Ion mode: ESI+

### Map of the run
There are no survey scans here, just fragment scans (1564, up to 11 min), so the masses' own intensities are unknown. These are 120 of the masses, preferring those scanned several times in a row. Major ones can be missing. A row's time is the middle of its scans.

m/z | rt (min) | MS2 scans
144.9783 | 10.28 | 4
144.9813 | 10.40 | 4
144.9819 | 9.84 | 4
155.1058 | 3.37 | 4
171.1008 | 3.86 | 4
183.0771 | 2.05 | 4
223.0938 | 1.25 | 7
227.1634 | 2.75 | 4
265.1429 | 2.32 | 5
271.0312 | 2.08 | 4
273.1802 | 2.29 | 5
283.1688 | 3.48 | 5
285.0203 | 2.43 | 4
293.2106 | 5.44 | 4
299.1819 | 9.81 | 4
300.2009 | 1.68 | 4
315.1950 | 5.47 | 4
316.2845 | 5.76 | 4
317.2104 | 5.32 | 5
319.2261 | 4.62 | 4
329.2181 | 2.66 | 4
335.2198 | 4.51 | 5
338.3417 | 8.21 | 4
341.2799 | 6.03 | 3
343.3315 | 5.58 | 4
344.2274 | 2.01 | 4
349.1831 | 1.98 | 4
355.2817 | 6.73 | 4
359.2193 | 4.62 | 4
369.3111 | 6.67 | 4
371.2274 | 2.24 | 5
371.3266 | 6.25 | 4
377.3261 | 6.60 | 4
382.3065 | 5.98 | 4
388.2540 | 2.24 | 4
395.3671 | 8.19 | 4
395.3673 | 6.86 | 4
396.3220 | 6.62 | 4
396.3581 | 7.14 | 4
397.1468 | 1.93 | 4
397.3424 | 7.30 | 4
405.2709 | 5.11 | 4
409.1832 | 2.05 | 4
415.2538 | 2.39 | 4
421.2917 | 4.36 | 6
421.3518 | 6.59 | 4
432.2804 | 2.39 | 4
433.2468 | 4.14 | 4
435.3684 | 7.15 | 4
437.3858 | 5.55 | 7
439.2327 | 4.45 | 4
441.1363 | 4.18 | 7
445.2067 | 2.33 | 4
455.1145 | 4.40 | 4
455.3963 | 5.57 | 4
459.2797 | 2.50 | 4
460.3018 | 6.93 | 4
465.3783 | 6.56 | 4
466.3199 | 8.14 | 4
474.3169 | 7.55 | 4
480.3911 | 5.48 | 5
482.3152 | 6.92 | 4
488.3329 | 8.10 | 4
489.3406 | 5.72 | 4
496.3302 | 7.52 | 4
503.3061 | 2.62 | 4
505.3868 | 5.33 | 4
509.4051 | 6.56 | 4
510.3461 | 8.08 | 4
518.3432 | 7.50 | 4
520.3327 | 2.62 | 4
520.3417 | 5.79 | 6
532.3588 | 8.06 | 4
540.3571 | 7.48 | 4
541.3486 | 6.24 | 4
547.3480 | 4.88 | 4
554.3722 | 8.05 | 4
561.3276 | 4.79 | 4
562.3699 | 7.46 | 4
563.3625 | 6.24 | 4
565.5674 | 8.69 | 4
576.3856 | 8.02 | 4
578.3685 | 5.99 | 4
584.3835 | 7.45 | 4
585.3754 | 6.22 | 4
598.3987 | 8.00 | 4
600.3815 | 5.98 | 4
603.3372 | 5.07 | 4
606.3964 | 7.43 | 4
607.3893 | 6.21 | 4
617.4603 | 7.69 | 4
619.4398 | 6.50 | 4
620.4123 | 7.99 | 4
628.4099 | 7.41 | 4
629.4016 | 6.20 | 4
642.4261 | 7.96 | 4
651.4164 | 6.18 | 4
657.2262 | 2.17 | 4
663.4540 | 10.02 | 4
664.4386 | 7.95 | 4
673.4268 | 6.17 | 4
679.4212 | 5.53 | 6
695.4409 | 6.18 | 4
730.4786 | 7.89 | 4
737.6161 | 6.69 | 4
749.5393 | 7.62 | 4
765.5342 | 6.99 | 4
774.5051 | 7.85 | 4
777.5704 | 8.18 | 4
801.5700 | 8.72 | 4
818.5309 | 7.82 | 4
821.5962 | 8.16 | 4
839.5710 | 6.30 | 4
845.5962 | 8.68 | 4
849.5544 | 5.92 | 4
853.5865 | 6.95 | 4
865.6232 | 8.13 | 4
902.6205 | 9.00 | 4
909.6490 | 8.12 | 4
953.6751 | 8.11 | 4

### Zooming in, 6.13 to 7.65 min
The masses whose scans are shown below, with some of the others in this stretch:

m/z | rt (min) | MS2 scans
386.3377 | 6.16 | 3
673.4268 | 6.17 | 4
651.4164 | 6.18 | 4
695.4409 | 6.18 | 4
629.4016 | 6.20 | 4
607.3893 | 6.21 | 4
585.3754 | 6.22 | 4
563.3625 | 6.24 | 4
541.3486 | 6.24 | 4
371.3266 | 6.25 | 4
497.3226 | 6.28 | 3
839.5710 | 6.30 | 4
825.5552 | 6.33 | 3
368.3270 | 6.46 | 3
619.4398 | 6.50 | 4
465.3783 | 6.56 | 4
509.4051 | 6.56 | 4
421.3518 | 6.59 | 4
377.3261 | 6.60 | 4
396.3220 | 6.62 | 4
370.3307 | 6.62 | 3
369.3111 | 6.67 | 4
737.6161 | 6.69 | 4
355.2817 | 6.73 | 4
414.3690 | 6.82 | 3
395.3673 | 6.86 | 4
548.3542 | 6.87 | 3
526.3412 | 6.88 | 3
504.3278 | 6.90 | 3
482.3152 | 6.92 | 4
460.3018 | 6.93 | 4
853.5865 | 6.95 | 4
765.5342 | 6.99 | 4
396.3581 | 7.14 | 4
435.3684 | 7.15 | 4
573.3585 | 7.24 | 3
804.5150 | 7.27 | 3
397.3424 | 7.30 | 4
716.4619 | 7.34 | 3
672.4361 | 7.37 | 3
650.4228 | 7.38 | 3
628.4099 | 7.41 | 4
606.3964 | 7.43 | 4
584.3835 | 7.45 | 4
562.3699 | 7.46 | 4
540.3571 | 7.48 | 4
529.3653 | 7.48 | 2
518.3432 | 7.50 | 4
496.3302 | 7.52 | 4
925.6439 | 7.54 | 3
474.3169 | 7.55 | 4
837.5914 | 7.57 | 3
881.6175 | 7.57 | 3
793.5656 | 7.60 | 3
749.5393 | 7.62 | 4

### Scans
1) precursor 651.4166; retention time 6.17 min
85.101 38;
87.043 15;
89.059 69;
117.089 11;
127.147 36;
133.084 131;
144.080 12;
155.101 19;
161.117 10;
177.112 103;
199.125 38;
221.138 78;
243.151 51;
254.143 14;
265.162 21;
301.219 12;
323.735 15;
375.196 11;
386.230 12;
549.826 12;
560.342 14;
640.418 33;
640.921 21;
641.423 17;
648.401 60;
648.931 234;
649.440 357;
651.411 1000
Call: By mass alone: 127.147 C9H19+, 89.059 C4H9O2+, 85.101 C6H13+. Commonly read as 89.059 (polyethylene glycol unit), though other structures fit.

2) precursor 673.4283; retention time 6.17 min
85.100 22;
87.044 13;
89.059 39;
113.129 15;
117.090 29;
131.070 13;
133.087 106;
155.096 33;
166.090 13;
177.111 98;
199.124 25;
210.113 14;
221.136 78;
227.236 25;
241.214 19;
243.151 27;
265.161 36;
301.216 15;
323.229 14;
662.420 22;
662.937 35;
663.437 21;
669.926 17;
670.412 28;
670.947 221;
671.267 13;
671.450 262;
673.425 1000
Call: By mass alone: 89.059 C4H9O2+, 87.044 C4H7O2+.

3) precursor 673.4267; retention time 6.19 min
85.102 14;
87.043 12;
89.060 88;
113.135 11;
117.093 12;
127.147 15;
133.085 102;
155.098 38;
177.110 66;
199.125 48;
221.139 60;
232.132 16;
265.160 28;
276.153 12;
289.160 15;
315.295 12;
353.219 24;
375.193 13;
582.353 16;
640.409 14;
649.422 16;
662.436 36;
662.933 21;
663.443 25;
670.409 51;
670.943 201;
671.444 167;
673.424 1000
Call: By mass alone: 127.147 C9H19+, 89.060 C4H9O2+, 85.102 C6H13+. Commonly read as 89.060 (polyethylene glycol unit), though other structures fit.

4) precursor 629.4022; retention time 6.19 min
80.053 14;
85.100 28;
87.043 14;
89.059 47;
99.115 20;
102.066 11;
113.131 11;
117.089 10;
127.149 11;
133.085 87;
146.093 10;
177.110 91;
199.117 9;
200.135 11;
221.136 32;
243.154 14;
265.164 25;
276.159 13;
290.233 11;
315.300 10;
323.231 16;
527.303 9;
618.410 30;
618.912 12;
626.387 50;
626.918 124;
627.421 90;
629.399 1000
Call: By mass alone: 89.059 C4H9O2+, 87.043 C4H7O2+. Commonly read as 89.059 (polyethylene glycol unit), though other structures fit.

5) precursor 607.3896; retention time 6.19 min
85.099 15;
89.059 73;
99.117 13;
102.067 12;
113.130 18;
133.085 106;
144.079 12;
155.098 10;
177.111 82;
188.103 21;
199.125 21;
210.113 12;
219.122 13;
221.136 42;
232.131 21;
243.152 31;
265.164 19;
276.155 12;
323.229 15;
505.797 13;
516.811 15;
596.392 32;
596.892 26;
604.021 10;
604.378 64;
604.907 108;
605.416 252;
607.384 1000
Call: By mass alone: 99.117 C7H15+, 89.059 C4H9O2+. Commonly read as 89.059 (polyethylene glycol unit), though other structures fit.

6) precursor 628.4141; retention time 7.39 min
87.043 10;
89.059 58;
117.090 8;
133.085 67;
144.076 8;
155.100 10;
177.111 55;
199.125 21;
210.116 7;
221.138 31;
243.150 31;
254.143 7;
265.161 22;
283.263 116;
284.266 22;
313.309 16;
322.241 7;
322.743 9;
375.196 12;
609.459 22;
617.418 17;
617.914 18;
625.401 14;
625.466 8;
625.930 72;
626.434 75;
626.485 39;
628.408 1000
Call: By mass alone: 144.076 C5H10N3O2+, 89.059 C4H9O2+. Commonly read as 89.059 (polyethylene glycol unit), though other structures fit.

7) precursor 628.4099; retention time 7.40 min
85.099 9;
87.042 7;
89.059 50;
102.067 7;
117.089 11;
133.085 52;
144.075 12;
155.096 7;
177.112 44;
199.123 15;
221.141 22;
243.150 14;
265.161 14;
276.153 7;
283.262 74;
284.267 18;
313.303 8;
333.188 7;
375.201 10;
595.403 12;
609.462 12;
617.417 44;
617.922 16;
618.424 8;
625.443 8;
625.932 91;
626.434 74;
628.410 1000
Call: Best ion formula, uncertain: C30H62NO10S+. A better scan would help confirm this.

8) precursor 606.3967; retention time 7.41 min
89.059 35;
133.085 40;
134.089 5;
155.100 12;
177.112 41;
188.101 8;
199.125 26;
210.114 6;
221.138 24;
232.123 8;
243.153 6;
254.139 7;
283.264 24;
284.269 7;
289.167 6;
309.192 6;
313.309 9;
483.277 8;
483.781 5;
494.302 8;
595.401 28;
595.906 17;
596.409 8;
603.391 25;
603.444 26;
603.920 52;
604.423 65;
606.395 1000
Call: Not annotated.

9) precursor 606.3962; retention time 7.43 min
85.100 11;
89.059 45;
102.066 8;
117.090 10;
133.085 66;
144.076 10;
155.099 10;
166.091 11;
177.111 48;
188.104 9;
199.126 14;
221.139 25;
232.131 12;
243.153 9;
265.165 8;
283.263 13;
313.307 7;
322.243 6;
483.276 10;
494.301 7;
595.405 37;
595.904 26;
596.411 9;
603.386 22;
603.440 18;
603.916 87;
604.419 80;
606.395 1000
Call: By mass alone: 144.076 C5H10N3O2+, 102.066 C3H8N3O+, 89.059 C4H9O2+, 85.100 C6H13+. Commonly read as 89.059 (polyethylene glycol unit), though other structures fit.

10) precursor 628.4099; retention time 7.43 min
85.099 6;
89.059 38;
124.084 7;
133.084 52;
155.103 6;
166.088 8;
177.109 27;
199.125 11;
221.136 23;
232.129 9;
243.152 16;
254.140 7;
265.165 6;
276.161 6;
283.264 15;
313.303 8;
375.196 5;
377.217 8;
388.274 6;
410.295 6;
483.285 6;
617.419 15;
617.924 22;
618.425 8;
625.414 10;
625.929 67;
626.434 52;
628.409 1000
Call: Best ion formula, uncertain: C30H62NO10S+. A better scan would help confirm this.

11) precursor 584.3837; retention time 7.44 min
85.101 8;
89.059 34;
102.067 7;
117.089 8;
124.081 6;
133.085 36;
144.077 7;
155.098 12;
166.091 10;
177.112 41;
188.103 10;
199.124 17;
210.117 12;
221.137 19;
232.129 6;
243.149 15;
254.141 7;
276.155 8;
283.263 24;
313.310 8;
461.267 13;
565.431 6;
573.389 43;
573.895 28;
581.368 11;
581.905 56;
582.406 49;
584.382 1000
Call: By mass alone: 144.077 C5H10N3O2+, 85.101 C6H13+.

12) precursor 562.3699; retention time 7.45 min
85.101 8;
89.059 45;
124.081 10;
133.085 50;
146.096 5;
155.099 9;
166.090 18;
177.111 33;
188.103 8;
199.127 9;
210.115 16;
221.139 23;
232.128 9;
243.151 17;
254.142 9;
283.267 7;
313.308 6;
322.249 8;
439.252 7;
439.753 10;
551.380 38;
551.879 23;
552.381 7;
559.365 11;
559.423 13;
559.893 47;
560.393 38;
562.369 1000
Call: By mass alone: 146.096 C10H12N+, 133.085 C6H13O3+, 89.059 C4H9O2+, 85.101 C6H13+. Commonly read as 133.085 (polyethylene glycol unit), 89.059 (polyethylene glycol unit), though other structures fit.

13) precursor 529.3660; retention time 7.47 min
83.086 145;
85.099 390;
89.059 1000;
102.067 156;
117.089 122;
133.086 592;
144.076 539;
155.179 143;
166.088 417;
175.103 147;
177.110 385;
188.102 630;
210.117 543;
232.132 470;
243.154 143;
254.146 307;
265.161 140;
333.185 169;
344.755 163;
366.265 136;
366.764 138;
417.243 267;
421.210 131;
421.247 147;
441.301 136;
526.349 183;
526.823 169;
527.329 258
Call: By mass alone: 155.179 C11H23+, 144.076 C5H10N3O2+, 133.086 C6H13O3+. Commonly read as 133.086 (polyethylene glycol unit), though other structures fit.

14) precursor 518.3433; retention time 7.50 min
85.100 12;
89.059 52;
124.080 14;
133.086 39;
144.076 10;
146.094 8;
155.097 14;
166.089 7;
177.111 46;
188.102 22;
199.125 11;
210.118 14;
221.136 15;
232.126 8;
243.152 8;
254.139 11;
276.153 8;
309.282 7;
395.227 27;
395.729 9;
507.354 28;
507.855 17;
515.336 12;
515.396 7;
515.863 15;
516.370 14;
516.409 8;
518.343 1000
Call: By mass alone: 133.086 C6H13O3+, 89.059 C4H9O2+, 85.100 C6H13+. Commonly read as 133.086 (polyethylene glycol unit), 89.059 (polyethylene glycol unit), though other structures fit.

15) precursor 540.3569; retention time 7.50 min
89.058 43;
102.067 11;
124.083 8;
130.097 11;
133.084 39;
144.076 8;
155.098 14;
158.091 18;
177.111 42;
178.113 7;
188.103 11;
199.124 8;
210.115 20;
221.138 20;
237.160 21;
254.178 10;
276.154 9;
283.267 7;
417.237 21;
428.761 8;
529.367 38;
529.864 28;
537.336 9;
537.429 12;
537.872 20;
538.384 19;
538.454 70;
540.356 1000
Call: By mass alone: 144.076 C5H10N3O2+, 130.097 C5H12N3O+.

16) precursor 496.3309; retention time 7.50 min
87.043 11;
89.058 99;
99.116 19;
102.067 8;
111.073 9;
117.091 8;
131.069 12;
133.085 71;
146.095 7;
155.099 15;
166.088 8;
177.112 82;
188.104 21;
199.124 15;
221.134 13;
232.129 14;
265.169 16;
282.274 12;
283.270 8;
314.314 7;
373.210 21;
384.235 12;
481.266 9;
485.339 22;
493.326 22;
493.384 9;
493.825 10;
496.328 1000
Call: By mass alone: 117.091 C6H13O2+, 99.116 C7H15+, 87.043 C4H7O2+.

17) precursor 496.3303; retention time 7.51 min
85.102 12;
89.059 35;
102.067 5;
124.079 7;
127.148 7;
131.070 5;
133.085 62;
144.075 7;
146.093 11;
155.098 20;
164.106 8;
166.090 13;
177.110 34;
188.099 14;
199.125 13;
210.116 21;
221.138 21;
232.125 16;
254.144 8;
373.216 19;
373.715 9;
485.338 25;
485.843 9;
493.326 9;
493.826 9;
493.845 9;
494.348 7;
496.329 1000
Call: By mass alone: 127.148 C9H19+, 89.059 C4H9O2+, 85.102 C6H13+. Commonly read as 89.059 (polyethylene glycol unit), though other structures fit.

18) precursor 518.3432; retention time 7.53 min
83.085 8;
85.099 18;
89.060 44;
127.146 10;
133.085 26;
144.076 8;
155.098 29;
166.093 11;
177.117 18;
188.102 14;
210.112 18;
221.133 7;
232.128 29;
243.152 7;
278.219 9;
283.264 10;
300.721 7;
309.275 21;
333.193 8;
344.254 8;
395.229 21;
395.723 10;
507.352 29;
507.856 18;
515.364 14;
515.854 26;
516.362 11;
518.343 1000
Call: By mass alone: 144.076 C5H10N3O2+, 89.060 C4H9O2+, 83.085 C6H11+. Commonly read as 89.060 (polyethylene glycol unit), though other structures fit.

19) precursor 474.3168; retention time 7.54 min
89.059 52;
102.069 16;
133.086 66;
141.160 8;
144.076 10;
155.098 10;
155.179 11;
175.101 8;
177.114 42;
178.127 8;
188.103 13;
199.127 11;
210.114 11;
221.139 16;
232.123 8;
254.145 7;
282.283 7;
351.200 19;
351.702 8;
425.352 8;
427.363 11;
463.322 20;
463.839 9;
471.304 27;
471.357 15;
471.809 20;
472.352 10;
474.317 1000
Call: By mass alone: 155.179 C11H23+, 144.076 C5H10N3O2+, 133.086 C6H13O3+, 89.059 C4H9O2+. Commonly read as 133.086 (polyethylene glycol unit), 89.059 (polyethylene glycol unit), though other structures fit.

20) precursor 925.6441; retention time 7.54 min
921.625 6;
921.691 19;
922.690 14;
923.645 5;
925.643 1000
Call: Best ion formula, uncertain: C46H94NaO16+. Another ion of the same compound would help confirm this.

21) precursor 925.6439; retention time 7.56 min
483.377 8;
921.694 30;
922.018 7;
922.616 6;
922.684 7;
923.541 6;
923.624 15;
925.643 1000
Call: Best ion formula, uncertain: C46H94NaO16+. Another ion of the same compound would help confirm this.

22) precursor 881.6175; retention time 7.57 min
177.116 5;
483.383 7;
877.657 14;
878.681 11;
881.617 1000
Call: The ion is C44H90NaO15+. Another ion of the same compound would help confirm this.

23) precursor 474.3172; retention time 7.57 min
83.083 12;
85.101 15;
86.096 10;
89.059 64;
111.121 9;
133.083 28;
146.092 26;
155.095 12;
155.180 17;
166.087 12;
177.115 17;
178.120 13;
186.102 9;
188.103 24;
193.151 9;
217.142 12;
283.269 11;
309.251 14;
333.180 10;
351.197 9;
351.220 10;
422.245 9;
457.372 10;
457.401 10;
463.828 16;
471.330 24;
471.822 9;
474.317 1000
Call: By mass alone: 166.087 C9H12NO2+, 146.092 C5H12N3O2+, 86.096 C5H12N+, 85.101 C6H13+. Commonly read as 86.096 (leucine or isoleucine immonium), though other structures fit.

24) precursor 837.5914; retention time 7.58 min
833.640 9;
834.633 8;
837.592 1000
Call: Best ion formula, uncertain: C42H86NaO14+. Another ion of the same compound would help confirm this.

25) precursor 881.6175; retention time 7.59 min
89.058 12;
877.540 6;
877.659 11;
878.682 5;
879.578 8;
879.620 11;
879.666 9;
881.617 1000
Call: Best ion formula, uncertain: C44H90NaO15+. Another ion of the same compound would help confirm this.

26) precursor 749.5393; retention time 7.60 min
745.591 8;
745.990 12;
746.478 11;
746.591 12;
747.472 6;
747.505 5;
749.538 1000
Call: Best ion formula, uncertain: C38H78NaO12+. Another ion of the same compound would help confirm this.

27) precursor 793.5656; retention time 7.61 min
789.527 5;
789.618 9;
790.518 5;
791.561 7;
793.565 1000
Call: Best ion formula, uncertain: C40H82NaO13+. Another ion of the same compound would help confirm this.

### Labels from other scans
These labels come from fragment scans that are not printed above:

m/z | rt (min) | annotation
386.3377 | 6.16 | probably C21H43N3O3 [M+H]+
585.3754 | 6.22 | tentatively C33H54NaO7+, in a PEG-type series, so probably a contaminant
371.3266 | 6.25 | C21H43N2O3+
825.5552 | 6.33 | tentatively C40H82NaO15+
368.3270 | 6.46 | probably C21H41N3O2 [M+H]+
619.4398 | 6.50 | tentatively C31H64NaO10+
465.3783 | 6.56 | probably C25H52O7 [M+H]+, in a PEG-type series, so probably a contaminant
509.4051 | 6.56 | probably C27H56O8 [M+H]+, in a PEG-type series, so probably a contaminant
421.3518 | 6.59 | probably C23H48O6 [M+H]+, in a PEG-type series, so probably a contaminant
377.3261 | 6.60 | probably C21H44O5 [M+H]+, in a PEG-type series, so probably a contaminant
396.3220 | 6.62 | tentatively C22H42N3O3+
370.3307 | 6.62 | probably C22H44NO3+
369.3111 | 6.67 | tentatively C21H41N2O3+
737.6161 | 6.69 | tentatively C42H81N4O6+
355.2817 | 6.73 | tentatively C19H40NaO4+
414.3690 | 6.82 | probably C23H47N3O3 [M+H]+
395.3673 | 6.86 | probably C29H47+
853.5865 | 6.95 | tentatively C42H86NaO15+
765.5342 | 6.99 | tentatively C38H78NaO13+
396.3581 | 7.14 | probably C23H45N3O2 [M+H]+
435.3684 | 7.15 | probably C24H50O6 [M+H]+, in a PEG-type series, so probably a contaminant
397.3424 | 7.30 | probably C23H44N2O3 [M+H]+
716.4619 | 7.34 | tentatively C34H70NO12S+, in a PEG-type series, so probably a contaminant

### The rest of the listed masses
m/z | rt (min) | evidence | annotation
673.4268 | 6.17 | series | probably a PEG-type polymer or detergent, in a series 44.026 Da apart in neutral mass
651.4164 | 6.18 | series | probably a PEG-type polymer or detergent, in a series 44.026 Da apart in neutral mass
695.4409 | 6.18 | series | probably a PEG-type polymer or detergent, in a series 44.026 Da apart in neutral mass
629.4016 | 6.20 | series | probably a PEG-type polymer or detergent, in a series 44.026 Da apart in neutral mass
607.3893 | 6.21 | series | probably a PEG-type polymer or detergent, in a series 44.026 Da apart in neutral mass
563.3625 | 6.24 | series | probably a PEG-type polymer or detergent, in a series 44.026 Da apart in neutral mass
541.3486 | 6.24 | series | probably a PEG-type polymer or detergent, in a series 44.026 Da apart in neutral mass
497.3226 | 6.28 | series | probably a PEG-type polymer or detergent, in a series 44.026 Da apart in neutral mass
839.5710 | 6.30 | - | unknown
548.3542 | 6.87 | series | probably a PEG-type polymer or detergent, in a series 44.026 Da apart in neutral mass
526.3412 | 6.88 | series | probably a PEG-type polymer or detergent, in a series 44.026 Da apart in neutral mass
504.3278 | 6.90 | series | probably a PEG-type polymer or detergent, in a series 44.026 Da apart in neutral mass
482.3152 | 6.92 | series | probably a PEG-type polymer or detergent, in a series 44.026 Da apart in neutral mass
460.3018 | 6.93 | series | probably a PEG-type polymer or detergent, in a series 44.026 Da apart in neutral mass
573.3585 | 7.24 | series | probably a PEG-type polymer or detergent, in a series 44.026 Da apart in neutral mass
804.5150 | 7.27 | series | probably a PEG-type polymer or detergent, in a series 44.026 Da apart in neutral mass
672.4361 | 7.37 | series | probably a PEG-type polymer or detergent, in a series 44.026 Da apart in neutral mass
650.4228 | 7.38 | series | probably a PEG-type polymer or detergent, in a series 44.026 Da apart in neutral mass
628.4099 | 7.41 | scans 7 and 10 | tentatively C30H62NO10S+, in a PEG-type series, so probably a contaminant
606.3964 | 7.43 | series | probably a PEG-type polymer or detergent, in a series 44.026 Da apart in neutral mass
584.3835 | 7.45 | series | probably a PEG-type polymer or detergent, in a series 44.026 Da apart in neutral mass
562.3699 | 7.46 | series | probably a PEG-type polymer or detergent, in a series 44.026 Da apart in neutral mass
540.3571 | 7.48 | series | probably a PEG-type polymer or detergent, in a series 44.026 Da apart in neutral mass
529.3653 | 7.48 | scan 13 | unknown
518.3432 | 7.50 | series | probably a PEG-type polymer or detergent, in a series 44.026 Da apart in neutral mass
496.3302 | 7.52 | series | probably a PEG-type polymer or detergent, in a series 44.026 Da apart in neutral mass
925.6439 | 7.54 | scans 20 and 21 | tentatively C46H94NaO16+
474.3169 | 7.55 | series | probably a PEG-type polymer or detergent, in a series 44.026 Da apart in neutral mass
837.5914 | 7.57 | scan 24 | tentatively C42H86NaO14+
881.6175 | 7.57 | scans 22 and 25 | probably C44H90NaO15+
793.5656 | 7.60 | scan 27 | tentatively C40H82NaO13+
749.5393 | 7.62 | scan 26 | tentatively C38H78NaO12+